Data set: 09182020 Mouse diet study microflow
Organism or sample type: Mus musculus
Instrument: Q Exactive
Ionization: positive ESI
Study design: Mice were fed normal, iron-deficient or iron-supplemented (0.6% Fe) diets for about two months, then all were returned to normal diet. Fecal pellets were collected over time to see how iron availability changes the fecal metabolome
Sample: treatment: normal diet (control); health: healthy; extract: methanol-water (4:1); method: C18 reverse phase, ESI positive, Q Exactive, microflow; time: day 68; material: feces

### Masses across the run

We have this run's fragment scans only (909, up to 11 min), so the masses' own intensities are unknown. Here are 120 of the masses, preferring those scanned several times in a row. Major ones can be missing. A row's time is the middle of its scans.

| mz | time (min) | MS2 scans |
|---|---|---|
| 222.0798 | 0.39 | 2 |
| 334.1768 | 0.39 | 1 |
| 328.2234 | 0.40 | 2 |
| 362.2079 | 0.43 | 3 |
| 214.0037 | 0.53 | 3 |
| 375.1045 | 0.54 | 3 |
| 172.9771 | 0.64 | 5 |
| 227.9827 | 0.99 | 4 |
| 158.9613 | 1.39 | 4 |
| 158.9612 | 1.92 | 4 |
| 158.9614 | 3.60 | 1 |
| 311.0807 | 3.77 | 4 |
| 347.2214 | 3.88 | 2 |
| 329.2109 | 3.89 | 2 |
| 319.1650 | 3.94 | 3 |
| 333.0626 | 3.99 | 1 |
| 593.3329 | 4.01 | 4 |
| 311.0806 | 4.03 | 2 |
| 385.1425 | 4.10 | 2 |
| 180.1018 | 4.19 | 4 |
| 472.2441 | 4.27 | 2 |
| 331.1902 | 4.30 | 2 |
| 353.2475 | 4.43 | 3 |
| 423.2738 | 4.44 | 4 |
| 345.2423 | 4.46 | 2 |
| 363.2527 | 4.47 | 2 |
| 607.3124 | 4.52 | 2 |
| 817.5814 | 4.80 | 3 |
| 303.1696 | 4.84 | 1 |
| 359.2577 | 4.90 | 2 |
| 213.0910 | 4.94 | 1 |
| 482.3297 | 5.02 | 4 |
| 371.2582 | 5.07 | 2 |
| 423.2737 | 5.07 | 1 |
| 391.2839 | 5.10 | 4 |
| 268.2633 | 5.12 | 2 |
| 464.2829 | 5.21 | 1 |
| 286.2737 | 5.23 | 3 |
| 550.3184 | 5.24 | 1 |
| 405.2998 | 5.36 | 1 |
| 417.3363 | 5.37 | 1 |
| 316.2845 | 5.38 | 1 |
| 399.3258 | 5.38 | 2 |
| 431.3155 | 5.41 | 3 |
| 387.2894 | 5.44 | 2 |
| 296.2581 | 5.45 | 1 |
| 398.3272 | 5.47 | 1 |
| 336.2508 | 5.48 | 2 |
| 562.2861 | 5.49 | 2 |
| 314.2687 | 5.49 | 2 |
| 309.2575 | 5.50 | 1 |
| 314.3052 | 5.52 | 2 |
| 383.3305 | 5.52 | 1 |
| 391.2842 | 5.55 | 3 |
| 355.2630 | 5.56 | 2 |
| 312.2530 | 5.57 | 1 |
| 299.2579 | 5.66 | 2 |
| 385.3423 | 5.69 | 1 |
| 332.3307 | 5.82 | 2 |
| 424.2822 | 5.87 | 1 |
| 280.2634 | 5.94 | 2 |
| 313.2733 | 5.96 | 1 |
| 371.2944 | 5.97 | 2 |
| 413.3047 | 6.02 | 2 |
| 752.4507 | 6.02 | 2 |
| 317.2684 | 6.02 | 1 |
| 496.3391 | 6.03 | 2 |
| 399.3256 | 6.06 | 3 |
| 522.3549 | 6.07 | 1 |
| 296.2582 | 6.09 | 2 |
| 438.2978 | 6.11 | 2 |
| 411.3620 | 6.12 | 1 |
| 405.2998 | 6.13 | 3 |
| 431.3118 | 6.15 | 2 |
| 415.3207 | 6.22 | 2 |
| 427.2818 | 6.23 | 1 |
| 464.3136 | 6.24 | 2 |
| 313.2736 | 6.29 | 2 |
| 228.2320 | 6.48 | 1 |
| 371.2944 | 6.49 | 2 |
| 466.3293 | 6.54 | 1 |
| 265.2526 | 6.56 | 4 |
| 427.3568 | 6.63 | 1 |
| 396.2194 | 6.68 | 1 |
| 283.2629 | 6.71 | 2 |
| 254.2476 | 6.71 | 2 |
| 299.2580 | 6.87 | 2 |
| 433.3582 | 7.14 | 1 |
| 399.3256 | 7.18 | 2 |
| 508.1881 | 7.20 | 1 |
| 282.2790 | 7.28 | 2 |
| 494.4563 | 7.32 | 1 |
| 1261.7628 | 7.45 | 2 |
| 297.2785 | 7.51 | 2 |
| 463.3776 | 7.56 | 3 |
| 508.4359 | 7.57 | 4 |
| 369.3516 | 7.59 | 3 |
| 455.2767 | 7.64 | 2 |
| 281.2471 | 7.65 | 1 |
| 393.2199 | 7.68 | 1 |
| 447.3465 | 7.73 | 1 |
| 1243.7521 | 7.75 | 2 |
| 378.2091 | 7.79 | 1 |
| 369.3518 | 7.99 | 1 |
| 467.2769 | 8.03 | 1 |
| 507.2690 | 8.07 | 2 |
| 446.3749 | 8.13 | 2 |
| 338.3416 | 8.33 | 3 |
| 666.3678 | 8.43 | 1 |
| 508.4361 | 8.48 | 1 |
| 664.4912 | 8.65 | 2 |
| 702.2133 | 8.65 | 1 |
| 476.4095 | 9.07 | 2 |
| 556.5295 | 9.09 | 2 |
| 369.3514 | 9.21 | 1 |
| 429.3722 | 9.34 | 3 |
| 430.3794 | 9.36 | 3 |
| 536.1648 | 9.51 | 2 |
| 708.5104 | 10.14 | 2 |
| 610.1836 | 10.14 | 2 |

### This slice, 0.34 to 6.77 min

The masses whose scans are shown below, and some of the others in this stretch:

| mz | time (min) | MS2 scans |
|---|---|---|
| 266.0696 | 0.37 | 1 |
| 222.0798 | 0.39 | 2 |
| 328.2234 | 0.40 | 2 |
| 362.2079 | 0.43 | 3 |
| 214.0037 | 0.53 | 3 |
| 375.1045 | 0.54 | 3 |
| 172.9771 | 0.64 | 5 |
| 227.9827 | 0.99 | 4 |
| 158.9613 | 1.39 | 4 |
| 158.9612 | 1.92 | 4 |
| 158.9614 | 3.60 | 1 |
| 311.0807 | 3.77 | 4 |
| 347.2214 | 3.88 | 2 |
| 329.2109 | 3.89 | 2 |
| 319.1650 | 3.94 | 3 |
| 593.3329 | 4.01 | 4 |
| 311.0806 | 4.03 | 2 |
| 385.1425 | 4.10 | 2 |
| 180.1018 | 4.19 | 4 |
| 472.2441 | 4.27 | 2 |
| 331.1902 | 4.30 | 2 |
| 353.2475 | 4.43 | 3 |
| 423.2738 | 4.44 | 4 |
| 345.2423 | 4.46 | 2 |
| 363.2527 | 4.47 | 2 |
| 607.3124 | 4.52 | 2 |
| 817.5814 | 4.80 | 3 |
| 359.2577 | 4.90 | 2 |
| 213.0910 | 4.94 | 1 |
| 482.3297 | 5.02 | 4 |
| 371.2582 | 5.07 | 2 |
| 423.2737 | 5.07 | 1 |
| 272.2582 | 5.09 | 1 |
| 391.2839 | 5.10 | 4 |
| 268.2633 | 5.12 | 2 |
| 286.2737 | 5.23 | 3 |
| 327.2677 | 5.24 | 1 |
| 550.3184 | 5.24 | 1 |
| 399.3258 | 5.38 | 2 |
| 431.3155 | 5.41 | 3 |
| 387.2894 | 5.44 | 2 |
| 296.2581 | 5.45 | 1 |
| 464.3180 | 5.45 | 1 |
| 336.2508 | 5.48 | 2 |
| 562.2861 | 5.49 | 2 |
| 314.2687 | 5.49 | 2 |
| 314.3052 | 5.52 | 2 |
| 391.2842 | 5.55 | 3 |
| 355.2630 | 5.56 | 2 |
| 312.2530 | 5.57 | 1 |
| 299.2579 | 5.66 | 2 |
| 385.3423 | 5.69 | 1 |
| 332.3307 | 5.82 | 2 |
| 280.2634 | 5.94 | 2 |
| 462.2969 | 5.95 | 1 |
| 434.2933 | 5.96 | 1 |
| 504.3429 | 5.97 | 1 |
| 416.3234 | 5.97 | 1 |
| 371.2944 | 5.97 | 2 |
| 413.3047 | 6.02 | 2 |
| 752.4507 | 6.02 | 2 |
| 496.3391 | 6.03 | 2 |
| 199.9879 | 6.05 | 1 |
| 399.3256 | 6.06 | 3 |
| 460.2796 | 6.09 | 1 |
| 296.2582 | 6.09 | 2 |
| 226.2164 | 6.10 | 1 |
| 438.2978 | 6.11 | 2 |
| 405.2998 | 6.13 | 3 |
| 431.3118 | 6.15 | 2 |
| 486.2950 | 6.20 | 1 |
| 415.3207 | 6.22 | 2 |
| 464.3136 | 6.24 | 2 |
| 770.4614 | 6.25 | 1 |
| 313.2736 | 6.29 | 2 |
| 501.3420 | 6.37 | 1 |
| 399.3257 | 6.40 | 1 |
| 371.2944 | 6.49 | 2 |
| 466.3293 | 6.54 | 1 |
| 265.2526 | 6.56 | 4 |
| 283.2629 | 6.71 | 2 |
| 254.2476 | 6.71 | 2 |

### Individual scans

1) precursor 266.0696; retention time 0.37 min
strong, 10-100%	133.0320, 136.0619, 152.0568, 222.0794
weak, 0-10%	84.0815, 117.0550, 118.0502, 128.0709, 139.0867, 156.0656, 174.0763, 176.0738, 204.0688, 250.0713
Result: Mass differences fit CO2 to 222.0794. Fragments with one fitting formula: 174.0763 C7H12NO4+, 136.0619 C5H6N5+, 118.0502 C4H8NO3+. Commonly read as 136.0619 (protonated adenine), though other structures fit.

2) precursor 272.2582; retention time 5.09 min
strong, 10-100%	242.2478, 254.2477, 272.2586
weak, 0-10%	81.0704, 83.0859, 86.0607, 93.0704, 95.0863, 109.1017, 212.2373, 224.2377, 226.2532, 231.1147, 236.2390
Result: [M+H]+ of C16H33NO2; a weak lead is 3-dehydrohexadecasphinganine, CCCCCCCCCCCCCC(=O)C(N)CO or something close to it. Estimated probability 0.55.
Peak assignments:
81.0704 = C6H9+
83.0859 = C6H11+
86.0607 = C4H8NO+
93.0704 = C7H9+
95.0863 = C7H11+
109.1017 = C8H13+
212.2373 = C14H30N+ loss of C2H4O2
224.2377 = C15H30N+ loss of CH4O2
226.2532 = C15H32N+ loss of CH2O2
242.2478 = C15H32NO+ loss of CH2O
254.2477 = C16H32NO+ loss of H2O
272.2586 = C16H34NO2+ (precursor)

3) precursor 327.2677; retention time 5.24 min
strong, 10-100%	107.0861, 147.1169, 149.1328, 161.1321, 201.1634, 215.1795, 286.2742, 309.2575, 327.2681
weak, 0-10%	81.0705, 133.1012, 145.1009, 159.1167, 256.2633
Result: Ion formula probably C23H35O+. Estimated probability 0.69.
Peak assignments:
81.0705 = C6H9+
107.0861 = C8H11+
133.1012 = C10H13+
145.1009 = C11H13+
147.1169 = C11H15+
149.1328 = C11H17+
159.1167 = C12H15+
161.1321 = C12H17+
201.1634 = C15H21+
215.1795 = C16H23+
309.2575 = C23H33+ loss of H2O
327.2681 = C23H35O+ (precursor)

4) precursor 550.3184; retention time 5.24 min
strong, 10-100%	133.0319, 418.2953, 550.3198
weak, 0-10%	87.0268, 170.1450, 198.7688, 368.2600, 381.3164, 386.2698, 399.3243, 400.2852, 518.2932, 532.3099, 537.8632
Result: Mass differences fit CH4O to 518.2932. Ranked ion formulas (unconfirmed): C30H48NO6S+, score 0.19.

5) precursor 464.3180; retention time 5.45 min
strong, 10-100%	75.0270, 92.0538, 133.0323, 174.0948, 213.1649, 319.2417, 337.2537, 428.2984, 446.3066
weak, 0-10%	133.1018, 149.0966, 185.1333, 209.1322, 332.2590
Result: Tentatively CSCCNC(=O)CCC(C)C1CCC2C3C(O)CC4CC(O)CCC4(C)C3CC(O)C12C (C27H47NO4S, [M+H-H2O]+). Estimated probability 0.56.
Candidates for C27H47NO4S [M+H-H2O]+, with the chance of each:
CSCCNC(=O)CCC(C)C1CCC2C3C(O)CC4CC(O)CCC4(C)C3CC(O)C12C (0.56)
CSCCNC(=O)CCC(C)C1CCC2C3C(O)C(O)C4CC(O)CCC4(C)C3CCC12C (0.09)
other (0.35)
Peak assignments:
75.0270 = C3H7S+
92.0538 = C3H10NS+
133.0323 = C5H9O2S+
133.1018 = C10H13+
149.0966 = C10H13O+
174.0948 = C8H16NOS+
185.1333 = C14H17+
209.1322 = C16H17+
213.1649 = C16H21+
319.2417 = C24H31+
332.2590 = C21H34NO2+
337.2537 = C24H33O+
428.2984 = C27H42NOS+ loss of 2 H2O

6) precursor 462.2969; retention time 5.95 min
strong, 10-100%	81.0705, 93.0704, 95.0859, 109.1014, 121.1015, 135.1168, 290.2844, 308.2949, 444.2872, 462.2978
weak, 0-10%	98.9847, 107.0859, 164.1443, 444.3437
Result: Probably LPE O-18:3, C23H44NO6P, as [M+H]+. Estimated probability 0.82.
Peak assignments:
81.0705 = C6H9+
93.0704 = C7H9+
95.0859 = C7H11+
98.9847 = H4O4P+
107.0859 = C8H11+
109.1014 = C8H13+
135.1168 = C10H15+
164.1443 = C11H18N+
290.2844 = C20H36N+
308.2949 = C20H38NO+
444.2872 = C23H43NO5P+ loss of H2O
462.2978 = C23H45NO6P+ (precursor)

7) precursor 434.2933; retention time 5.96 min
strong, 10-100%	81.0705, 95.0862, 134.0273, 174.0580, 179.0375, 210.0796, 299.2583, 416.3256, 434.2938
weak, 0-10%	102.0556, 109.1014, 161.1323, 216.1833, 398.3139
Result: Ion formula probably C22H44NO5S+. Estimated probability 0.76.
Peak assignments:
81.0705 = C6H9+
95.0862 = C7H11+
102.0556 = C4H8NO2+
109.1014 = C8H13+
134.0273 = C4H8NO2S+
161.1323 = C12H17+
174.0580 = C7H12NO2S+
179.0375 = C6H11O4S+
210.0796 = C7H16NO4S+
299.2583 = C18H35O3+
434.2938 = C22H44NO5S+ (precursor)

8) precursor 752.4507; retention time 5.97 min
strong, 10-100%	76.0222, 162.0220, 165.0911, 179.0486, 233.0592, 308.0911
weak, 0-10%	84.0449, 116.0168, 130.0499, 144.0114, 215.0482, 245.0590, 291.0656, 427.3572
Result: Ion C39H66N3O9S+, likely [M+H]+ of C39H65N3O9S; structure open. Estimated probability 0.85.
Peak assignments:
76.0222 = C2H6NS+
116.0168 = C4H6NOS+
130.0499 = C5H8NO3+
144.0114 = C5H6NO2S+
162.0220 = C5H8NO3S+
165.0911 = C10H13O2+
308.0911 = C10H18N3O6S+
427.3572 = C29H47O2+

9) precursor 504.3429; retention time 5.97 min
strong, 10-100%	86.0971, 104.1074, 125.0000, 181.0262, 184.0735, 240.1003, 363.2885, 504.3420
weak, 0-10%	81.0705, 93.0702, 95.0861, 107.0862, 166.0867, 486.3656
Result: Fragments with one fitting formula: 104.1074 C5H14NO+, 86.0971 C5H12N+. Commonly read as 104.1074 (choline), though other structures fit. Ranked ion formulas (unconfirmed): C24H52NNaO6P+, score 0.32.

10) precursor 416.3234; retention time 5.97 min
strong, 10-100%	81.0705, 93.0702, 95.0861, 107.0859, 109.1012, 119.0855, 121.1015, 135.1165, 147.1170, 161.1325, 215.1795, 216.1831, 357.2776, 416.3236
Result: The ion is C27H43O3+. The selected precursor is its M+1 isotope peak. Estimated probability 0.98.

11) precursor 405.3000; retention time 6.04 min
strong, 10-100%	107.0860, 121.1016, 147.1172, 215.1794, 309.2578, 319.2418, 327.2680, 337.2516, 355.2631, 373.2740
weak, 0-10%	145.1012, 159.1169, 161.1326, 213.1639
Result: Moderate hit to methyl (3alpha)-3-hydroxy-12-oxocholan-24-oate, COC(=O)CCC(C)C1CCC2C3CCC4CC(O)CCC4(C)C3CC(=O)C12C; C25H40O4 as [M+H]+. The formula is firmer than the structure.
Peak assignments:
107.0860 = C8H11+
145.1012 = C11H13+
147.1172 = C11H15+
159.1169 = C12H15+
161.1326 = C12H17+
213.1639 = C16H21+
215.1794 = C16H23+
309.2578 = C23H33+
319.2418 = C24H31+
327.2680 = C23H35O+ loss of C2H6O3
355.2631 = C24H35O2+
373.2740 = C24H37O3+ loss of CH4O

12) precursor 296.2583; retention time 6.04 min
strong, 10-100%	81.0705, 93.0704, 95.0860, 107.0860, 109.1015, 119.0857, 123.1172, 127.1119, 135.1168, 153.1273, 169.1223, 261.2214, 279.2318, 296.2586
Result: The ion is C18H34NO2+. Estimated probability 0.98.
Peak assignments:
81.0705 = C6H9+
93.0704 = C7H9+
95.0860 = C7H11+
107.0860 = C8H11+
109.1015 = C8H13+
119.0857 = C9H11+
123.1172 = C9H15+
127.1119 = C8H15O+
135.1168 = C10H15+
153.1273 = C10H17O+
169.1223 = C10H17O2+
261.2214 = C18H29O+ loss of H2O + NH3
279.2318 = C18H31O2+ loss of NH3
296.2586 = C18H34NO2+ (precursor)

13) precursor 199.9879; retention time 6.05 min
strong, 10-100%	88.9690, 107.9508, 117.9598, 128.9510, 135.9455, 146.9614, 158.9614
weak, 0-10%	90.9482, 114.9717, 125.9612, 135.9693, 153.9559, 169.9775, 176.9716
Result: Reads as inorganic or metal-containing ion. Estimated probability 0.80.

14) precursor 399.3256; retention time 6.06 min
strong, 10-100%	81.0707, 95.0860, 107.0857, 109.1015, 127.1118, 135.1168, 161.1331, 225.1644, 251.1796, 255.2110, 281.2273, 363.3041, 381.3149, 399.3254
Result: The ion is C27H43O2+. Estimated probability 0.99.
Candidates, with the chance of each:
CC(CCC1OC1(C)C)C1CCC2C3=CC=C4CC(O)CCC4(C)C3CCC21C as [M+H]+ (0.06)
CC(C)CCC(O)C(C)(O)C1CCC2C3=CC=C4CC(O)CCC4(C)C3CCC21C as [M+H-H2O]+ (0.05)
other (0.89)
Peak assignments:
81.0707 = C6H9+
95.0860 = C7H11+
107.0857 = C8H11+
109.1015 = C8H13+
127.1118 = C8H15O+
135.1168 = C10H15+
161.1331 = C12H17+
225.1644 = C17H21+
255.2110 = C19H27+
281.2273 = C21H29+
363.3041 = C27H39+ loss of 2 H2O
381.3149 = C27H41O+ loss of H2O
399.3254 = C27H43O2+ (precursor)

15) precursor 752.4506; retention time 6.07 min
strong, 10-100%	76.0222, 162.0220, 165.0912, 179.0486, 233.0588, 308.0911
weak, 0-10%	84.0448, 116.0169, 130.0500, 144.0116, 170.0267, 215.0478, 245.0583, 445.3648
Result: The ion is C39H66N3O9S+. Estimated probability 0.93.
Peak assignments:
76.0222 = C2H6NS+
130.0500 = C5H8NO3+
144.0116 = C5H6NO2S+
162.0220 = C5H8NO3S+
165.0912 = C10H13O2+
308.0911 = C10H18N3O6S+

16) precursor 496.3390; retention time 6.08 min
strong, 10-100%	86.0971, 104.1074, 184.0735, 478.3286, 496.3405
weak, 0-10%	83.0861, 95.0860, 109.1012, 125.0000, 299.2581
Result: [M+H]+ of LPC 16:0, C24H50NO7P (rule-based lipid annotation).
Peak assignments:
86.0971 = C5H12N+
104.1074 = C5H14NO+
125.0000 = C2H6O4P+
184.0735 = C5H15NO4P+
299.2581 = C18H35O3+
478.3286 = C24H49NO6P+ loss of H2O
496.3405 = C24H51NO7P+ (precursor)

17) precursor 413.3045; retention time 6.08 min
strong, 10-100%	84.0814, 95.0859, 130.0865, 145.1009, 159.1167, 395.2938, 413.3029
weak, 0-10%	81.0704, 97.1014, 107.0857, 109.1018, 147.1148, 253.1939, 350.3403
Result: Mass differences fit H2O to 395.2938. Fragments with one fitting formula: 159.1167 C12H15+, 145.1009 C11H13+, 130.0865 C6H12NO2+, 109.1018 C8H13+, 107.0857 C8H11+, 97.1014 C7H13+, 95.0859 C7H11+, 84.0814 C5H10N+, 81.0704 C6H9+. Commonly read as 84.0814 (lysine or pipecolate immonium), though other structures fit.

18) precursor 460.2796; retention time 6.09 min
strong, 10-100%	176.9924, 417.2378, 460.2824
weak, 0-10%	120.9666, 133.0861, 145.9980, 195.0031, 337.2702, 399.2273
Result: A weak lead: LPE O-16:1, C21H44NO6P, [M+Na]+. Estimated probability 0.54.
Peak assignments:
145.9980 = C2H6NNaO3P+
176.9924 = C3H7NaO5P+
399.2273 = C19H37NaO5P+ loss of C2H7NO
417.2378 = C19H39NaO6P+ loss of C2H5N
460.2824 = C21H44NNaO6P+ (precursor)

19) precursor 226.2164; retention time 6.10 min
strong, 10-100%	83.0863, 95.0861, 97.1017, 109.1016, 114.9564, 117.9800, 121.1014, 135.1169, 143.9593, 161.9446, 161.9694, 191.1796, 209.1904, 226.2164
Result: The ion is C14H28NO+. This scan alone may not settle the call.

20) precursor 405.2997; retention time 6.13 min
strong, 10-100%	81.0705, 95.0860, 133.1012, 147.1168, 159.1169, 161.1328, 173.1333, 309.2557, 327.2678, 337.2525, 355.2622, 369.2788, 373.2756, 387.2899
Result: [M+H]+ of C25H40O4; a weak lead is COC(=O)CCC(C)C1CCC2C3CC(=O)C4CC(O)CCC4(C)C3CCC12C or something close to it. Estimated probability 0.67.
Peak assignments:
81.0705 = C6H9+
95.0860 = C7H11+
133.1012 = C10H13+
147.1168 = C11H15+
159.1169 = C12H15+
161.1328 = C12H17+
173.1333 = C13H17+
327.2678 = C23H35O+ loss of C2H6O3
337.2525 = C24H33O+
369.2788 = C25H37O2+ loss of 2 H2O
373.2756 = C24H37O3+ loss of CH4O
387.2899 = C25H39O3+ loss of H2O

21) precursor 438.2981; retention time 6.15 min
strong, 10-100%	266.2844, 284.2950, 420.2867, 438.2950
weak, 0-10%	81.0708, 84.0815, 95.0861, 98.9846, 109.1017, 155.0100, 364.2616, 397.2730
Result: Elutes with scan 18, and the two masses fit one molecule, C21H44NO6P, as [M+Na]+ there and [M+H]+ here. C21H44NO6P, seen as [M+H]+: LPE O-16:1.
Peak assignments:
81.0708 = C6H9+
84.0815 = C5H10N+
95.0861 = C7H11+
98.9846 = H4O4P+
155.0100 = C3H8O5P+
266.2844 = C18H36N+
284.2950 = C18H38NO+
364.2616 = C18H39NO4P+ loss of C3H6O2
420.2867 = C21H43NO5P+ loss of H2O
438.2950 = C21H45NO6P+ (precursor)

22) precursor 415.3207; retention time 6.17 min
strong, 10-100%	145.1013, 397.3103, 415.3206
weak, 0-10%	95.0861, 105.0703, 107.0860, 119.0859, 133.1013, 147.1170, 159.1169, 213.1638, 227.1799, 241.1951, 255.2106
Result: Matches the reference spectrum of trihydroxycholestanoic acid. Formula C27H46O5, ion [M+H-2H2O]+, structure OC(=O)C(C)CCCC(C)C1CCC2C3C(O)CC4CC(O)CCC4(C)C3CC(O)C12C.
Peak assignments:
95.0861 = C7H11+
105.0703 = C8H9+
107.0860 = C8H11+
119.0859 = C9H11+
133.1013 = C10H13+
145.1013 = C11H13+
147.1170 = C11H15+
159.1169 = C12H15+
213.1638 = C16H21+
227.1799 = C17H23+
241.1951 = C18H25+
255.2106 = C19H27+
397.3103 = C27H41O2+ loss of H2O
415.3206 = C27H43O3+ (precursor)

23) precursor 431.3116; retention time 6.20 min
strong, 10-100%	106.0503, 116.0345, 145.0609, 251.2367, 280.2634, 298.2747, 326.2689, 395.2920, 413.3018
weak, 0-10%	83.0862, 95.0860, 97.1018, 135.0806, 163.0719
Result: Ion C22H43N2O6+, likely [M+H]+ of C22H42N2O6; structure open. Estimated probability 0.99. Likely class: Carboxylic acids and derivatives.
Peak assignments:
83.0862 = C6H11+
95.0860 = C7H11+
97.1018 = C7H13+
106.0503 = C3H8NO3+
116.0345 = C4H6NO3+
135.0806 = C9H11O+
145.0609 = C5H9N2O3+
163.0719 = C5H11N2O4+
251.2367 = C17H31O+
280.2634 = C18H34NO+
298.2747 = C18H36NO2+
326.2689 = C19H36NO3+
395.2920 = C22H39N2O4+ loss of 2 H2O
413.3018 = C22H41N2O5+ loss of H2O

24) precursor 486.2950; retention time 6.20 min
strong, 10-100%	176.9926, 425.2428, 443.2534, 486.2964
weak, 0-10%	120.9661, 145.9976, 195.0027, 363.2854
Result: [M+Na]+ of LPE O-18:2, C23H46NO6P. Estimated probability 0.90.
Peak assignments:
145.9976 = C2H6NNaO3P+
176.9926 = C3H7NaO5P+
425.2428 = C21H39NaO5P+ loss of C2H7NO
443.2534 = C21H41NaO6P+ loss of C2H5N
486.2964 = C23H46NNaO6P+ (precursor)

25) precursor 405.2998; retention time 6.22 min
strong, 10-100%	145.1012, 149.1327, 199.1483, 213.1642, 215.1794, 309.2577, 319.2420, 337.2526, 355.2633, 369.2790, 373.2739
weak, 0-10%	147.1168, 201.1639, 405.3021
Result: methyl (3alpha)-3-hydroxy-12-oxocholan-24-oate, C25H40O4, [M+H]+, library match (level 2). SMILES COC(=O)CCC(C)C1CCC2C3CCC4CC(O)CCC4(C)C3CC(=O)C12C.
Peak assignments:
145.1012 = C11H13+
147.1168 = C11H15+
149.1327 = C11H17+
199.1483 = C15H19+
201.1639 = C15H21+
213.1642 = C16H21+
215.1794 = C16H23+
309.2577 = C23H33+
319.2420 = C24H31+
337.2526 = C24H33O+
355.2633 = C24H35O2+
369.2790 = C25H37O2+ loss of 2 H2O
373.2739 = C24H37O3+ loss of CH4O
405.3021 = C25H41O4+ (precursor)

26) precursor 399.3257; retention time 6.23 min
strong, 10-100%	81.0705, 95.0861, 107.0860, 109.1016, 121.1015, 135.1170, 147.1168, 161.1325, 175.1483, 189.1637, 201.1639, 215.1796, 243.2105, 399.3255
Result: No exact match. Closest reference: ChenoDeoxyCholic acid, CC(CCC(=O)O)C1CCC2C3C(O)CC4CC(O)CCC4(C)C3CCC12C ([M+H-2H2O]+ 357.2788), shifted by +42.0470 (+C3H6). Ion formula C27H43O2+.
Peak assignments:
81.0705 = C6H9+
95.0861 = C7H11+
107.0860 = C8H11+
109.1016 = C8H13+
135.1170 = C10H15+
147.1168 = C11H15+
161.1325 = C12H17+
175.1483 = C13H19+
189.1637 = C14H21+
201.1639 = C15H21+
215.1796 = C16H23+
243.2105 = C18H27+
399.3255 = C27H43O2+ (precursor)

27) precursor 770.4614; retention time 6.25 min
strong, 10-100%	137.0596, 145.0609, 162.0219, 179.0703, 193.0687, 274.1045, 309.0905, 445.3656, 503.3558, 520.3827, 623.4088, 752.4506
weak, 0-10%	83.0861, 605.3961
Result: Fragments with one fitting formula: 145.0609 C5H9N2O3+, 83.0861 C6H11+.

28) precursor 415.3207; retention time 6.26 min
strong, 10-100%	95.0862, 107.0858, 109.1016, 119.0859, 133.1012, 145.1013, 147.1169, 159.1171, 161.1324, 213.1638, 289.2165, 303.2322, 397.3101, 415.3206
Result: The ion is C27H43O3+. Estimated probability 1.00.
Peak assignments:
95.0862 = C7H11+
107.0858 = C8H11+
109.1016 = C8H13+
119.0859 = C9H11+
133.1012 = C10H13+
145.1013 = C11H13+
147.1169 = C11H15+
159.1171 = C12H15+
161.1324 = C12H17+
213.1638 = C16H21+
289.2165 = C19H29O2+
303.2322 = C20H31O2+
397.3101 = C27H41O2+ loss of H2O
415.3206 = C27H43O3+ (precursor)

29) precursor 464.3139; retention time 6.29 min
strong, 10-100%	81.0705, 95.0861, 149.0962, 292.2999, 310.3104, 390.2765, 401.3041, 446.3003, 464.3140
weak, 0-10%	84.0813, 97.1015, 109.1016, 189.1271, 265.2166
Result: Elutes with scan 24, and the two masses fit one molecule, C23H46NO6P, as [M+Na]+ there and [M+H]+ here. C23H46NO6P, [M+H]+: LPE O-18:2 or an isomer (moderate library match).
Peak assignments:
81.0705 = C6H9+
84.0813 = C5H10N+
95.0861 = C7H11+
97.1015 = C7H13+
109.1016 = C8H13+
292.2999 = C20H38N+
310.3104 = C20H40NO+
390.2765 = C20H41NO4P+ loss of C3H6O2
464.3140 = C23H47NO6P+ (precursor)

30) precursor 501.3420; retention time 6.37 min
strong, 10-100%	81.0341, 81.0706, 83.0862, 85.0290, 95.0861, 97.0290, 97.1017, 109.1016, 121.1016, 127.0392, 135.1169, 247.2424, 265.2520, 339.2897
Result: Mass differences fit C6H10O5 to 339.2897. Ranked ion formulas (unconfirmed): C27H49O8+, score 0.80. Top candidate: [M+H]+ of C27H48O8. Assuming C27H49O8+: assigned product ions: 339.2897 C21H39O3+, 247.2424 C18H31+, 135.1169 C10H15+, 127.0392 C6H7O3+, 109.1016 C8H13+, 97.1017 C7H13+, 97.0290 C5H5O2+, 95.0861 C7H11+, 85.0290 C4H5O2+, 83.0862 C6H11+, 81.0706 C6H9+, 81.0341 C5H5O+.

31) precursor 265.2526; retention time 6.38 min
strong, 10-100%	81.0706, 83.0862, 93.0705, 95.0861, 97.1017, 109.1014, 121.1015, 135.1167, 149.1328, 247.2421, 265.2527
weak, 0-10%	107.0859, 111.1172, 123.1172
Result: The ion is C18H33O+. Estimated probability 1.00.
Peak assignments:
81.0706 = C6H9+
83.0862 = C6H11+
93.0705 = C7H9+
95.0861 = C7H11+
97.1017 = C7H13+
107.0859 = C8H11+
109.1014 = C8H13+
111.1172 = C8H15+
123.1172 = C9H15+
135.1167 = C10H15+
149.1328 = C11H17+
247.2421 = C18H31+ loss of H2O
265.2527 = C18H33O+ (precursor)

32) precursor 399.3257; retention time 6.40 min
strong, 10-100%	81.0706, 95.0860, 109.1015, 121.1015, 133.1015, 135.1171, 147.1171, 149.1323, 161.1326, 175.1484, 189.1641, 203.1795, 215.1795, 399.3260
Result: Level 3: related to the [M+H-2H2O]+ ion of ChenoDeoxyCholic acid, CC(CCC(=O)O)C1CCC2C3C(O)CC4CC(O)CCC4(C)C3CCC12C, with +C3H6 (+42.0470 Da). That gives C27H43O2+.
Peak assignments:
81.0706 = C6H9+
95.0860 = C7H11+
109.1015 = C8H13+
133.1015 = C10H13+
135.1171 = C10H15+
147.1171 = C11H15+
149.1323 = C11H17+
161.1326 = C12H17+
175.1484 = C13H19+
189.1641 = C14H21+
203.1795 = C15H23+
215.1795 = C16H23+
399.3260 = C27H43O2+ (precursor)

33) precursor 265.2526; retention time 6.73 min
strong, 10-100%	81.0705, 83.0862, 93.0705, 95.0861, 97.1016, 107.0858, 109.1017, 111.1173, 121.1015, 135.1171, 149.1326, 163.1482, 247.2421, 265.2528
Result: The ion is C18H33O+. Estimated probability 1.00.
Peak assignments:
81.0705 = C6H9+
83.0862 = C6H11+
93.0705 = C7H9+
95.0861 = C7H11+
97.1016 = C7H13+
107.0858 = C8H11+
109.1017 = C8H13+
111.1173 = C8H15+
135.1171 = C10H15+
149.1326 = C11H17+
163.1482 = C12H19+
247.2421 = C18H31+ loss of H2O
265.2528 = C18H33O+ (precursor)

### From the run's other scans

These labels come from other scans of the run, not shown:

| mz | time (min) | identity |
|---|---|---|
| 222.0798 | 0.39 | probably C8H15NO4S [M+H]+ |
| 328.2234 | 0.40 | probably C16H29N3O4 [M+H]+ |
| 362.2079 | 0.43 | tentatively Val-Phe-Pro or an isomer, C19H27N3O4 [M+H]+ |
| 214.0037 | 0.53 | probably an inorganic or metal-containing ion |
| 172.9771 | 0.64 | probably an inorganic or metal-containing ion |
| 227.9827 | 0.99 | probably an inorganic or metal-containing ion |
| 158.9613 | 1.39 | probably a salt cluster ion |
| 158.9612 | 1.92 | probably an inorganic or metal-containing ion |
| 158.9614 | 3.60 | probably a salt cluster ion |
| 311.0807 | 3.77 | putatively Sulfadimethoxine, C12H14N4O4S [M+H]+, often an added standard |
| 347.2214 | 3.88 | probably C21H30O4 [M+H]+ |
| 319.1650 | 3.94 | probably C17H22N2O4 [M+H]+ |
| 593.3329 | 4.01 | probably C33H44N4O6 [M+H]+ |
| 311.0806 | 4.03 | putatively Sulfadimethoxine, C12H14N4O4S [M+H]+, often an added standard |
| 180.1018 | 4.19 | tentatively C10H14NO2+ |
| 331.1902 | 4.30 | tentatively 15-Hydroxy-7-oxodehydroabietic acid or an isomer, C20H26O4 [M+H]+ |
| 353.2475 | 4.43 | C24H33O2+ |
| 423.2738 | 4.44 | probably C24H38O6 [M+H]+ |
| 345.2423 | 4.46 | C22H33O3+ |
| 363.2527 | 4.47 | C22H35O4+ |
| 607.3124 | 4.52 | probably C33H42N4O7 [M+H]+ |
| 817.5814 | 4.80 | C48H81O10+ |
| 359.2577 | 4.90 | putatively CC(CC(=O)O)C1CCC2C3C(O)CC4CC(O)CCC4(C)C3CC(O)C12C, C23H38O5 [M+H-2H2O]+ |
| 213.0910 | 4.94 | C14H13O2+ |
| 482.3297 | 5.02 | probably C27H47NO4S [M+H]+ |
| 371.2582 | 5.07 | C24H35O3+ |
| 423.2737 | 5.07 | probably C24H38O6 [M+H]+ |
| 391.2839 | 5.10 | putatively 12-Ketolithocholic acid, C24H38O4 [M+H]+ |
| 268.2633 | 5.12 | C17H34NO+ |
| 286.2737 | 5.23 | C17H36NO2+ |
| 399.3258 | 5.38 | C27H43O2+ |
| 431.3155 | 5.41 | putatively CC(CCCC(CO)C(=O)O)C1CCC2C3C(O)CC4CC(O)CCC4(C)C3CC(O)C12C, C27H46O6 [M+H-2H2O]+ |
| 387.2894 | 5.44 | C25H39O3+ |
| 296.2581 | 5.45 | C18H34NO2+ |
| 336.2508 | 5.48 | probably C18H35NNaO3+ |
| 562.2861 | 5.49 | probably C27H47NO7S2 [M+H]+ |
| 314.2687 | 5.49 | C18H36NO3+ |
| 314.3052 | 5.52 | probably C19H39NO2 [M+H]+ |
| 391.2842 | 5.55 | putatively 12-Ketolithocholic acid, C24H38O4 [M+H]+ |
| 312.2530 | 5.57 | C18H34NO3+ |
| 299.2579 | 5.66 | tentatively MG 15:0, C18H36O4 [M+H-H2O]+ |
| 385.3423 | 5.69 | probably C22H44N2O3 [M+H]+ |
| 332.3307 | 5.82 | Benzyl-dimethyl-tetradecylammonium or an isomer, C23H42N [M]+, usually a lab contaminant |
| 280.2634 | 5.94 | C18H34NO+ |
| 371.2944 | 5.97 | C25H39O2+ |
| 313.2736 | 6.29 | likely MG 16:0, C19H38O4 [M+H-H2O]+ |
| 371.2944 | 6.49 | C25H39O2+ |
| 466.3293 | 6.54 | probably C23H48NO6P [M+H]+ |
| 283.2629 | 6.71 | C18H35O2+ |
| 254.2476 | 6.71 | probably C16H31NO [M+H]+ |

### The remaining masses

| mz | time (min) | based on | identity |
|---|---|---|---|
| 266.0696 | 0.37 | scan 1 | unknown |
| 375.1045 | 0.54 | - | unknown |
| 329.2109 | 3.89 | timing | probably [M+H-H2O]+ of the molecule that gives 347.2214 (C21H30O4) |
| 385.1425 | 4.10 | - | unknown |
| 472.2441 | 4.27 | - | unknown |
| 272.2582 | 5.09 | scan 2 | tentatively 3-dehydrohexadecasphinganine or an isomer, C16H33NO2 [M+H]+ |
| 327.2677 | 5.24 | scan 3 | tentatively C23H35O+ |
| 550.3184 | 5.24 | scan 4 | unknown |
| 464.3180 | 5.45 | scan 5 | tentatively CSCCNC(=O)CCC(C)C1CCC2C3C(O)CC4CC(O)CCC4(C)C3CC(O)C12C, C27H47NO4S [M+H-H2O]+ |
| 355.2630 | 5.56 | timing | probably [M+H-2H2O]+ of the molecule that gives 391.2842 (putatively 12-Ketolithocholic acid) |
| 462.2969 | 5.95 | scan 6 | likely LPE O-18:3, C23H44NO6P [M+H]+ |
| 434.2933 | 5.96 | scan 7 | tentatively C22H44NO5S+ |
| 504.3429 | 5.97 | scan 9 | unknown |
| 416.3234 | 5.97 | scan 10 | perhaps an isotope peak of C27H43O3+ |
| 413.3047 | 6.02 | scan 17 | unknown |
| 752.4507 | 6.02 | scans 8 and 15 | probably C39H65N3O9S [M+H]+ |
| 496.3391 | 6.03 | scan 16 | LPC 16:0, C24H50NO7P [M+H]+ |
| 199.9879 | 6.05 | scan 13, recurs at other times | probably an inorganic or metal-containing ion (perhaps background, or a peak's tail) |
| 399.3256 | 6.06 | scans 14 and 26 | C27H43O2+ |
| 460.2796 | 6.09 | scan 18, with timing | probably [M+Na]+ of the molecule that gives 438.2978 (putatively LPE O-16:1) |
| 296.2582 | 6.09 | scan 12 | C18H34NO2+ |
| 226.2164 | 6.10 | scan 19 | probably C14H28NO+ |
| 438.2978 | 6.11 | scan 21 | putatively LPE O-16:1, C21H44NO6P [M+H]+ |
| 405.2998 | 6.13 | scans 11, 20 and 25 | putatively methyl (3alpha)-3-hydroxy-12-oxocholan-24-oate, C25H40O4 [M+H]+ |
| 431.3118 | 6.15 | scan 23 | probably C22H42N2O6 [M+H]+ |
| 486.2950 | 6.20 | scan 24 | LPE O-18:2, C23H46NO6P [M+Na]+ |
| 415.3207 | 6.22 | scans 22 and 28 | putatively trihydroxycholestanoic acid, C27H46O5 [M+H-2H2O]+ |
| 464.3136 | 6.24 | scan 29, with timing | probably [M+H]+ of the molecule that gives 486.2950 (LPE O-18:2) |
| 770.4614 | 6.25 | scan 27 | unknown |
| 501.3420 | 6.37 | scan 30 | unknown |
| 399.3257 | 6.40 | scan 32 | C27H43O2+ |
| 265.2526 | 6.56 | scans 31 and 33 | C18H33O+ |

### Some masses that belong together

- At 3.88 min, 2 masses probably come from one molecule, C21H30O4: 347.2214 [M+H]+ and 329.2109 [M+H-H2O]+.
- At 5.55 min, 2 masses probably come from one molecule, putatively 12-Ketolithocholic acid (C24H38O4): 391.2842 [M+H]+ and 355.2630 [M+H-2H2O]+.
- At 6.11 min, 2 masses probably come from one molecule, putatively LPE O-16:1 (C21H44NO6P): 438.2978 [M+H]+ and 460.2796 [M+Na]+.
- At 6.20 min, 2 masses probably come from one molecule, LPE O-18:2 (C23H46NO6P): 486.2950 [M+Na]+ and 464.3136 [M+H]+.